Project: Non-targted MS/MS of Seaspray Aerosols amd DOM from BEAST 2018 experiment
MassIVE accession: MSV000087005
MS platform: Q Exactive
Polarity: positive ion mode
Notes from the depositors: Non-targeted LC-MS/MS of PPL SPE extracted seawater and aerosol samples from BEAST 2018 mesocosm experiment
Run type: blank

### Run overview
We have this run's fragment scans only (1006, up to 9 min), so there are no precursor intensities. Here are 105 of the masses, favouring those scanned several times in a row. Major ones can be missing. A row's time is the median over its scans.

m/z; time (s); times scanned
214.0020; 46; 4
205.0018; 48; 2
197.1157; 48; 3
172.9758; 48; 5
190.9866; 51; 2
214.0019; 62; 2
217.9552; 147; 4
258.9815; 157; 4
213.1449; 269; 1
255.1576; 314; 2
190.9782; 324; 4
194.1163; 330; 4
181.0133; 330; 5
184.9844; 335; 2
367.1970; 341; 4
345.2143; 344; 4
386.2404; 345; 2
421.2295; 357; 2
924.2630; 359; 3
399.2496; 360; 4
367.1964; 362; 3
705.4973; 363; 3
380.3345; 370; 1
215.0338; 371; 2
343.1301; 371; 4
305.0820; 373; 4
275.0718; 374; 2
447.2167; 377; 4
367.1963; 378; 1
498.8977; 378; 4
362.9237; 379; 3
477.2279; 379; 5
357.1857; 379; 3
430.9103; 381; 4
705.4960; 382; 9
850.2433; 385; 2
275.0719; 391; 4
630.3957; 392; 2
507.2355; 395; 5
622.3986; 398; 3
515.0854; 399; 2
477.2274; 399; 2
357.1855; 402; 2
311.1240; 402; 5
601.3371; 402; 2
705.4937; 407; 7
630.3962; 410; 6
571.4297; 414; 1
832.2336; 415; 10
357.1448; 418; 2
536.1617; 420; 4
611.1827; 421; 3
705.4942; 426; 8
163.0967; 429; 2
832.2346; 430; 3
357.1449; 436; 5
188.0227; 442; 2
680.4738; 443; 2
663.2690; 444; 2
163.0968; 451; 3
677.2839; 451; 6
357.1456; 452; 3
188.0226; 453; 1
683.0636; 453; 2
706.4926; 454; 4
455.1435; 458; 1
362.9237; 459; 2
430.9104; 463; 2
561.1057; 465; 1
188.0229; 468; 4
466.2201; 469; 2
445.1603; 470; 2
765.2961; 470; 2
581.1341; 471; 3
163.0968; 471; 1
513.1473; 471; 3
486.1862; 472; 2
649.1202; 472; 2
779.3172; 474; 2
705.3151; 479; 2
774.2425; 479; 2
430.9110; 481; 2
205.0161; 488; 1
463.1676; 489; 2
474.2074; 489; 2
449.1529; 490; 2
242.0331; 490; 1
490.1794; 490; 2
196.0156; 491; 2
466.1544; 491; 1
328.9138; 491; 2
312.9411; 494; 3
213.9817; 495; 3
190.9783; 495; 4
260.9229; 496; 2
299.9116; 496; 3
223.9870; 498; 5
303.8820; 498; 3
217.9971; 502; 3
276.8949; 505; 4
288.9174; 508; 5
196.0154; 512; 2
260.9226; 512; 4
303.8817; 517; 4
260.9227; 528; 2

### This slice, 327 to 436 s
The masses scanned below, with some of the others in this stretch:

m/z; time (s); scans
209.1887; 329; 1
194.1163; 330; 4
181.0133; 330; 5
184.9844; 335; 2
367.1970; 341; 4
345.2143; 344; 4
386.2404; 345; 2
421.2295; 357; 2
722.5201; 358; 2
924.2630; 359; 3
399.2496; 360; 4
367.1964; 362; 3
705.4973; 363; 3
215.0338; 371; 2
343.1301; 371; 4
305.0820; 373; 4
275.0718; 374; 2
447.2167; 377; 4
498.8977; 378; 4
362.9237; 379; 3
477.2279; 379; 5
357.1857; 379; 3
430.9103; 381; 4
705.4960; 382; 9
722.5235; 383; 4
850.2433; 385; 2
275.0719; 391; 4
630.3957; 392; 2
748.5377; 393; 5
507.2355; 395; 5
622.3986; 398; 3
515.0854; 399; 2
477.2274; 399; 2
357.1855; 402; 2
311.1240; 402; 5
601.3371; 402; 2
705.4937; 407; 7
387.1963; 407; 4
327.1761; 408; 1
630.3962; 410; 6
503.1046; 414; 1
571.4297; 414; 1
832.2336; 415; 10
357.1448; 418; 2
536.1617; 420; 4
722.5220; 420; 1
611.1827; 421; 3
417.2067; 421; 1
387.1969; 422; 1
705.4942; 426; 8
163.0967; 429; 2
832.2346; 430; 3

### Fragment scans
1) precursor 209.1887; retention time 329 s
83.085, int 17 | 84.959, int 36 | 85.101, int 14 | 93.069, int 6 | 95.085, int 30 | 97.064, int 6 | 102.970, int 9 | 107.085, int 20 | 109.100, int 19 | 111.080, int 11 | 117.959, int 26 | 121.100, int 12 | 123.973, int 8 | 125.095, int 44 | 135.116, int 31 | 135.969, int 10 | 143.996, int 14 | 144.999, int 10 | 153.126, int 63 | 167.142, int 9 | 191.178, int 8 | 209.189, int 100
The ion is C14H25O+.
Assigned peaks:
209.189 C14H25O+ precursor
191.178 C14H23+
167.142 C11H19O+
153.126 C10H17O+
135.116 C10H15+
125.095 C8H13O+
121.100 C9H13+
111.080 C7H11O+
109.100 C8H13+
107.085 C8H11+
97.064 C6H9O+
95.085 C7H11+
93.069 C7H9+
85.101 C6H13+
83.085 C6H11+

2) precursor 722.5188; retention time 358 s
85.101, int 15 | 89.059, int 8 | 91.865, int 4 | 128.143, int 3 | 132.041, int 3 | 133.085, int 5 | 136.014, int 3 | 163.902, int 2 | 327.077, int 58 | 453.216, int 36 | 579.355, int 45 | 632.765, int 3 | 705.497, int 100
Ion formula probably C45H73NO4P+.
Possible structures for C45H69O4P [M+NH4]+ (probability):
tris(4-nonylphenyl) phosphate, CCCCCCCCCc1ccc(OP(=O)(Oc2ccc(CCCCCCCCC)cc2)Oc2ccc(CCCCCCCCC)cc2)cc1 (0.20)
tris(2-nonylphenyl) phosphate, CCCCCCCCCc1ccccc1OP(=O)(Oc1ccccc1CCCCCCCCC)Oc1ccccc1CCCCCCCCC (0.05)
(3-nonylphenyl) bis(4-nonylphenyl) phosphate, CCCCCCCCCc1ccc(OP(=O)(Oc2ccc(CCCCCCCCC)cc2)Oc2cccc(CCCCCCCCC)c2)cc1 (0.03)
CC(C)CCCCCCc1ccc(OP(=O)(Oc2ccc(CCCCCCC(C)C)cc2)Oc2ccc(CCCCCCC(C)C)cc2)cc1 (in silico) (0.03)
something else (0.69)
Assigned peaks:
705.497 C45H70O4P+
579.355 C36H52O4P+
453.216 C27H34O4P+
327.077 C18H16O4P+
85.101 C6H13+

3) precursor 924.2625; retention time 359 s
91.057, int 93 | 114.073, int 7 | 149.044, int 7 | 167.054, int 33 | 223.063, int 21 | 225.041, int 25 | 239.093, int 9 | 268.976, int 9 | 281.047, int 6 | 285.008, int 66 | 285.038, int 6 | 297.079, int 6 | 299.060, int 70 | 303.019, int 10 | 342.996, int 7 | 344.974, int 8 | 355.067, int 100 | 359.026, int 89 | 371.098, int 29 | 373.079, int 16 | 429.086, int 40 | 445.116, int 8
Reads as siloxane background ion.

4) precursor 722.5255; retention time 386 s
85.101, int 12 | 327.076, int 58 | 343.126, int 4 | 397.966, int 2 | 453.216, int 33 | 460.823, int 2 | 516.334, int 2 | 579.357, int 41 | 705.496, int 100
Ion formula probably C45H73NO4P+.
Possible structures for C45H69O4P [M+NH4]+ (probability):
tris(4-nonylphenyl) phosphate, CCCCCCCCCc1ccc(OP(=O)(Oc2ccc(CCCCCCCCC)cc2)Oc2ccc(CCCCCCCCC)cc2)cc1 (0.20)
tris(2-nonylphenyl) phosphate, CCCCCCCCCc1ccccc1OP(=O)(Oc1ccccc1CCCCCCCCC)Oc1ccccc1CCCCCCCCC (0.05)
(3-nonylphenyl) bis(4-nonylphenyl) phosphate, CCCCCCCCCc1ccc(OP(=O)(Oc2ccc(CCCCCCCCC)cc2)Oc2cccc(CCCCCCCCC)c2)cc1 (0.03)
CC(C)CCCCCCc1ccc(OP(=O)(Oc2ccc(CCCCCCC(C)C)cc2)Oc2ccc(CCCCCCC(C)C)cc2)cc1 (in silico) (0.03)
something else (0.69)
Assigned peaks:
705.496 C45H70O4P+
579.357 C36H52O4P+
453.216 C27H34O4P+
327.076 C18H16O4P+
85.101 C6H13+

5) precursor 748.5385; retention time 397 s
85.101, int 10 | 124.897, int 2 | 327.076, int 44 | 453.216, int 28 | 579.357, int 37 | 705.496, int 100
Tentative formulas, best first: C47H75NO4P+ 0.17.

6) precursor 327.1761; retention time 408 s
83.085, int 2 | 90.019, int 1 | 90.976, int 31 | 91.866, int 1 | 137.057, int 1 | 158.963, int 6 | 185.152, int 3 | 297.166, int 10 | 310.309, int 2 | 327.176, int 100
Precursor loses CH2O to 297.166.

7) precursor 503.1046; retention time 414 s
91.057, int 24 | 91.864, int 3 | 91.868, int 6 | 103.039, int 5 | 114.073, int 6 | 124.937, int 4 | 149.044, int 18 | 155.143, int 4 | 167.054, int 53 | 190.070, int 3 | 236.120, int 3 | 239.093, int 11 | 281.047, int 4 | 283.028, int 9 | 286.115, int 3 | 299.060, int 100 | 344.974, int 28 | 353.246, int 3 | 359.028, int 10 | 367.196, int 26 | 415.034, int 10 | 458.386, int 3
Reads as siloxane background ion.

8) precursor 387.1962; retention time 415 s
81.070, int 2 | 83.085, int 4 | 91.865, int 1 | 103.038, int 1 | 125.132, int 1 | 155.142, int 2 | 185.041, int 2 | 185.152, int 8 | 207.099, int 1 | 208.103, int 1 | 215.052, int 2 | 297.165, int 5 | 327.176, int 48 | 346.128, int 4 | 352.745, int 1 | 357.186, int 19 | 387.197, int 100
Ion formula probably C17H32NaO8+.
Assigned peaks:
387.197 C17H32NaO8+ precursor
357.186 C16H30NaO7+
327.176 C15H28NaO6+
297.165 C14H26NaO5+
215.052 C7H12NaO6+
185.152 C11H21O2+
83.085 C6H11+

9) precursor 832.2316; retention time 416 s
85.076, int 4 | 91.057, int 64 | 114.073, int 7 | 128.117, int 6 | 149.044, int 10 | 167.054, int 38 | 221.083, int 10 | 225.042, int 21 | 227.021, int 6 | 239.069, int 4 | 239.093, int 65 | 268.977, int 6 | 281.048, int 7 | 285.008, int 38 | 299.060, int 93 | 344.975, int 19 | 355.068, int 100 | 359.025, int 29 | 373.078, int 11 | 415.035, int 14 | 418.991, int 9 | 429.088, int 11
Reads as siloxane background ion.

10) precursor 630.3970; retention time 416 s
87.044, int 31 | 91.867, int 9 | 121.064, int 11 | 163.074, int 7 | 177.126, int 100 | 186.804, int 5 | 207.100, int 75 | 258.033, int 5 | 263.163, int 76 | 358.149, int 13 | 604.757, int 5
Ion formula probably C36H56NO8+.
Assigned peaks:
263.163 C16H23O3+
207.100 C12H15O3+
177.126 C12H17O+
163.074 C10H11O2+
121.064 C8H9O+
87.044 C4H7O2+

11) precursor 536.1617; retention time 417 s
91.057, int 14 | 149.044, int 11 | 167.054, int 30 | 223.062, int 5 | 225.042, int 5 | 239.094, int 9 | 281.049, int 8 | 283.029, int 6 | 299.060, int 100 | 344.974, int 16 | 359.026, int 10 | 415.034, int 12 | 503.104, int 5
Reads as siloxane background ion.

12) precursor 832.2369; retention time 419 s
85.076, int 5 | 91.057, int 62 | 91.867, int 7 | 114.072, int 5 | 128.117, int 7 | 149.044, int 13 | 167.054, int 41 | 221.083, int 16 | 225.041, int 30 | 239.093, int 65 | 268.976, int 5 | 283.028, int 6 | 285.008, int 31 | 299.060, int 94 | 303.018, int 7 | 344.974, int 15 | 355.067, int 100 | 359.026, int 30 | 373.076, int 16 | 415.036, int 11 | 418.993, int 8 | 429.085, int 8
Reads as siloxane background ion.

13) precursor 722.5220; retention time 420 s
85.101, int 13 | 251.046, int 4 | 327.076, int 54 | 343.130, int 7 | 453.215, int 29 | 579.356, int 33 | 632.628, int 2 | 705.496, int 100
Ion formula probably C45H73NO4P+.
Possible structures for C45H69O4P [M+NH4]+ (probability):
tris(4-nonylphenyl) phosphate, CCCCCCCCCc1ccc(OP(=O)(Oc2ccc(CCCCCCCCC)cc2)Oc2ccc(CCCCCCCCC)cc2)cc1 (0.20)
tris(2-nonylphenyl) phosphate, CCCCCCCCCc1ccccc1OP(=O)(Oc1ccccc1CCCCCCCCC)Oc1ccccc1CCCCCCCCC (0.05)
(3-nonylphenyl) bis(4-nonylphenyl) phosphate, CCCCCCCCCc1ccc(OP(=O)(Oc2ccc(CCCCCCCCC)cc2)Oc2cccc(CCCCCCCCC)c2)cc1 (0.03)
CC(C)CCCCCCc1ccc(OP(=O)(Oc2ccc(CCCCCCC(C)C)cc2)Oc2ccc(CCCCCCC(C)C)cc2)cc1 (in silico) (0.03)
something else (0.69)
Assigned peaks:
705.496 C45H70O4P+
579.356 C36H52O4P+
453.215 C27H34O4P+
327.076 C18H16O4P+
251.046 C12H12O4P+
85.101 C6H13+

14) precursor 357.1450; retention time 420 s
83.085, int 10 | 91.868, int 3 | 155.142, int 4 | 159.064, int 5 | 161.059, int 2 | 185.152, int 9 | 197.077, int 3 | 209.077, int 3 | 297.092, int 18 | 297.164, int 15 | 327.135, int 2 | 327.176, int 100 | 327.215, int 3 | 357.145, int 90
No annotation.

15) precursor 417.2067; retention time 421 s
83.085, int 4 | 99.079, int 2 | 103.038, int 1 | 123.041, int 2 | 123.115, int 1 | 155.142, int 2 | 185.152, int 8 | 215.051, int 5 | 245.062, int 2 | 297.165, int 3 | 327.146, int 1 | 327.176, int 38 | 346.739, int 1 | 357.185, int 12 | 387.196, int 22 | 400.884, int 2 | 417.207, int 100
C18H34NaO9+; most likely C18H34O9 as [M+Na]+. No structure assigned. Another ion of the same compound would help confirm this.
Assigned peaks:
417.207 C18H34NaO9+ precursor
387.196 C17H32NaO8+
357.185 C16H30NaO7+
327.176 C15H28NaO6+
297.165 C14H26NaO5+
245.062 C8H14NaO7+
215.051 C7H12NaO6+
185.152 C11H21O2+
155.142 C10H19O+
99.079 C6H11O+
83.085 C6H11+

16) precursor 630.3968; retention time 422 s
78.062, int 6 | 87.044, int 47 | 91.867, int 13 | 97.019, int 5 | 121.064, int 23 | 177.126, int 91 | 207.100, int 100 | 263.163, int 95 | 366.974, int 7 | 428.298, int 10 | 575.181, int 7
Ion formula probably C36H56NO8+.
Assigned peaks:
428.298 C23H42NO6+
263.163 C16H23O3+
207.100 C12H15O3+
177.126 C12H17O+
121.064 C8H9O+
87.044 C4H7O2+

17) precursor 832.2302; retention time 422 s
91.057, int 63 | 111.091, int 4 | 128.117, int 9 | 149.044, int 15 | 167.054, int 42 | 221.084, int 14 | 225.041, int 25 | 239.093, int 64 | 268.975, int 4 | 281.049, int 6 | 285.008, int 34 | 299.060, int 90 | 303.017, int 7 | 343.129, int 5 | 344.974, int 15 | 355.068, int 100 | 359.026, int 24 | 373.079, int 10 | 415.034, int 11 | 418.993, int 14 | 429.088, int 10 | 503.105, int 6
Reads as siloxane background ion.

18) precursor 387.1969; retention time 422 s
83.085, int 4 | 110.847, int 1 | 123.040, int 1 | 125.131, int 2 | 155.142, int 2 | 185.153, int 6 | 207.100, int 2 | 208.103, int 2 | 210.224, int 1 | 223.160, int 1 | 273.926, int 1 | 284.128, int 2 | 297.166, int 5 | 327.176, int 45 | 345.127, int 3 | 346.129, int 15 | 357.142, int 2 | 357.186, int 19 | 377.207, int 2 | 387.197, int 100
Ion formula probably C17H32NaO8+.
Assigned peaks:
387.197 C17H32NaO8+ precursor
357.186 C16H30NaO7+
327.176 C15H28NaO6+
297.166 C14H26NaO5+
185.153 C11H21O2+
155.142 C10H19O+
125.131 C9H17+
83.085 C6H11+

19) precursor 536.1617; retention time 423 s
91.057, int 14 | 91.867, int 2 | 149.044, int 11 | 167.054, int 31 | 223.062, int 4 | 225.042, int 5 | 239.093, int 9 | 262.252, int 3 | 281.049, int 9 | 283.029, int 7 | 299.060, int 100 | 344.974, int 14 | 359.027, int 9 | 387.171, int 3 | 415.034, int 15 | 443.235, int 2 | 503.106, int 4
Reads as siloxane background ion.

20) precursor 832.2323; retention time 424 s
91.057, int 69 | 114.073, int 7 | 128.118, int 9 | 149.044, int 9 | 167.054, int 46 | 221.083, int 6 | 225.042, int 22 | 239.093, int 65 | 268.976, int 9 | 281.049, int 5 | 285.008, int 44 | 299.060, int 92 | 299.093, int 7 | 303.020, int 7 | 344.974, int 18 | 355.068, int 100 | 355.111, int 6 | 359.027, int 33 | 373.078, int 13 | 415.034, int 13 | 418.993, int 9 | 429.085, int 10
Reads as siloxane background ion.

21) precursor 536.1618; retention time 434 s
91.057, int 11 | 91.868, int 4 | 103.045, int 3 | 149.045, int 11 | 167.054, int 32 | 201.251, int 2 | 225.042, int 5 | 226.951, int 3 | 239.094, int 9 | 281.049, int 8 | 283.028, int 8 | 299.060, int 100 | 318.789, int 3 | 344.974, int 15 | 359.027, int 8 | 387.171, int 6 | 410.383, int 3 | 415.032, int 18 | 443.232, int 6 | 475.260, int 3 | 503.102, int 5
Reads as siloxane background ion.

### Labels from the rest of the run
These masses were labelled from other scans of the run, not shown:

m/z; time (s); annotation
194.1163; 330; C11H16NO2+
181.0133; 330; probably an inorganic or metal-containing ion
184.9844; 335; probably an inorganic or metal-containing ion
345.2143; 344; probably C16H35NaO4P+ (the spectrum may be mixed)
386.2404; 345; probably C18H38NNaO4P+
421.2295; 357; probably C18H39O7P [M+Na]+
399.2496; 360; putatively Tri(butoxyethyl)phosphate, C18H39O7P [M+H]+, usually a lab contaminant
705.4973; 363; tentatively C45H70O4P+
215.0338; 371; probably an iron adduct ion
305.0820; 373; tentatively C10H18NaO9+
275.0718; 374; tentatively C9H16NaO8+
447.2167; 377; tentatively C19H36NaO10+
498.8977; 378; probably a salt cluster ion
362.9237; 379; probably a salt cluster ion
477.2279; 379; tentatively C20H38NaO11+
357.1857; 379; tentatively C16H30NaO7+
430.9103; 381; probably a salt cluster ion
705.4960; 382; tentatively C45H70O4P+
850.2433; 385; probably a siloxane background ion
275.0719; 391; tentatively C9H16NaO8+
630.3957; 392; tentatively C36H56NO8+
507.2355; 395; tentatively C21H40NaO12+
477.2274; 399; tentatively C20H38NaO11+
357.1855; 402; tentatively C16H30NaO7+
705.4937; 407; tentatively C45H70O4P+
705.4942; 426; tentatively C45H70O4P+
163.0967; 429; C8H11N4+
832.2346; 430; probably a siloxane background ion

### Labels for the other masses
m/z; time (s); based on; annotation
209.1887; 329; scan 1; C14H25O+
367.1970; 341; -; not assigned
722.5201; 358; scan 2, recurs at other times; tentatively C45H73NO4P+ (perhaps background, or a peak's tail)
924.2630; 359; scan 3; probably a siloxane background ion
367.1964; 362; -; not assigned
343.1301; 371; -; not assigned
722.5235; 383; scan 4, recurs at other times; tentatively C45H73NO4P+ (perhaps background, or a peak's tail)
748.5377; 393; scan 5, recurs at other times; not assigned (perhaps background, or a peak's tail)
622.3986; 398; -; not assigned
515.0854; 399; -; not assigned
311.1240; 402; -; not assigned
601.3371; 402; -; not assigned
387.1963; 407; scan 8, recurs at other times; tentatively C17H32NaO8+ (perhaps background, or a peak's tail)
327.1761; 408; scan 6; not assigned
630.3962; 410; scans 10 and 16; tentatively C36H56NO8+
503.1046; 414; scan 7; probably a siloxane background ion
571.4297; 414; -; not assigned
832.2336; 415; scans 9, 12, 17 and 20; probably a siloxane background ion
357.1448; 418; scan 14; not assigned
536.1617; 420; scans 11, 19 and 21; probably a siloxane background ion
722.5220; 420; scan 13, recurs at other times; tentatively C45H73NO4P+ (perhaps background, or a peak's tail)
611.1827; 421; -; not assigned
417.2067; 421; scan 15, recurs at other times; probably C18H34O9 [M+Na]+ (perhaps background, or a peak's tail)
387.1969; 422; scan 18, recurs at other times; tentatively C17H32NaO8+ (perhaps background, or a peak's tail)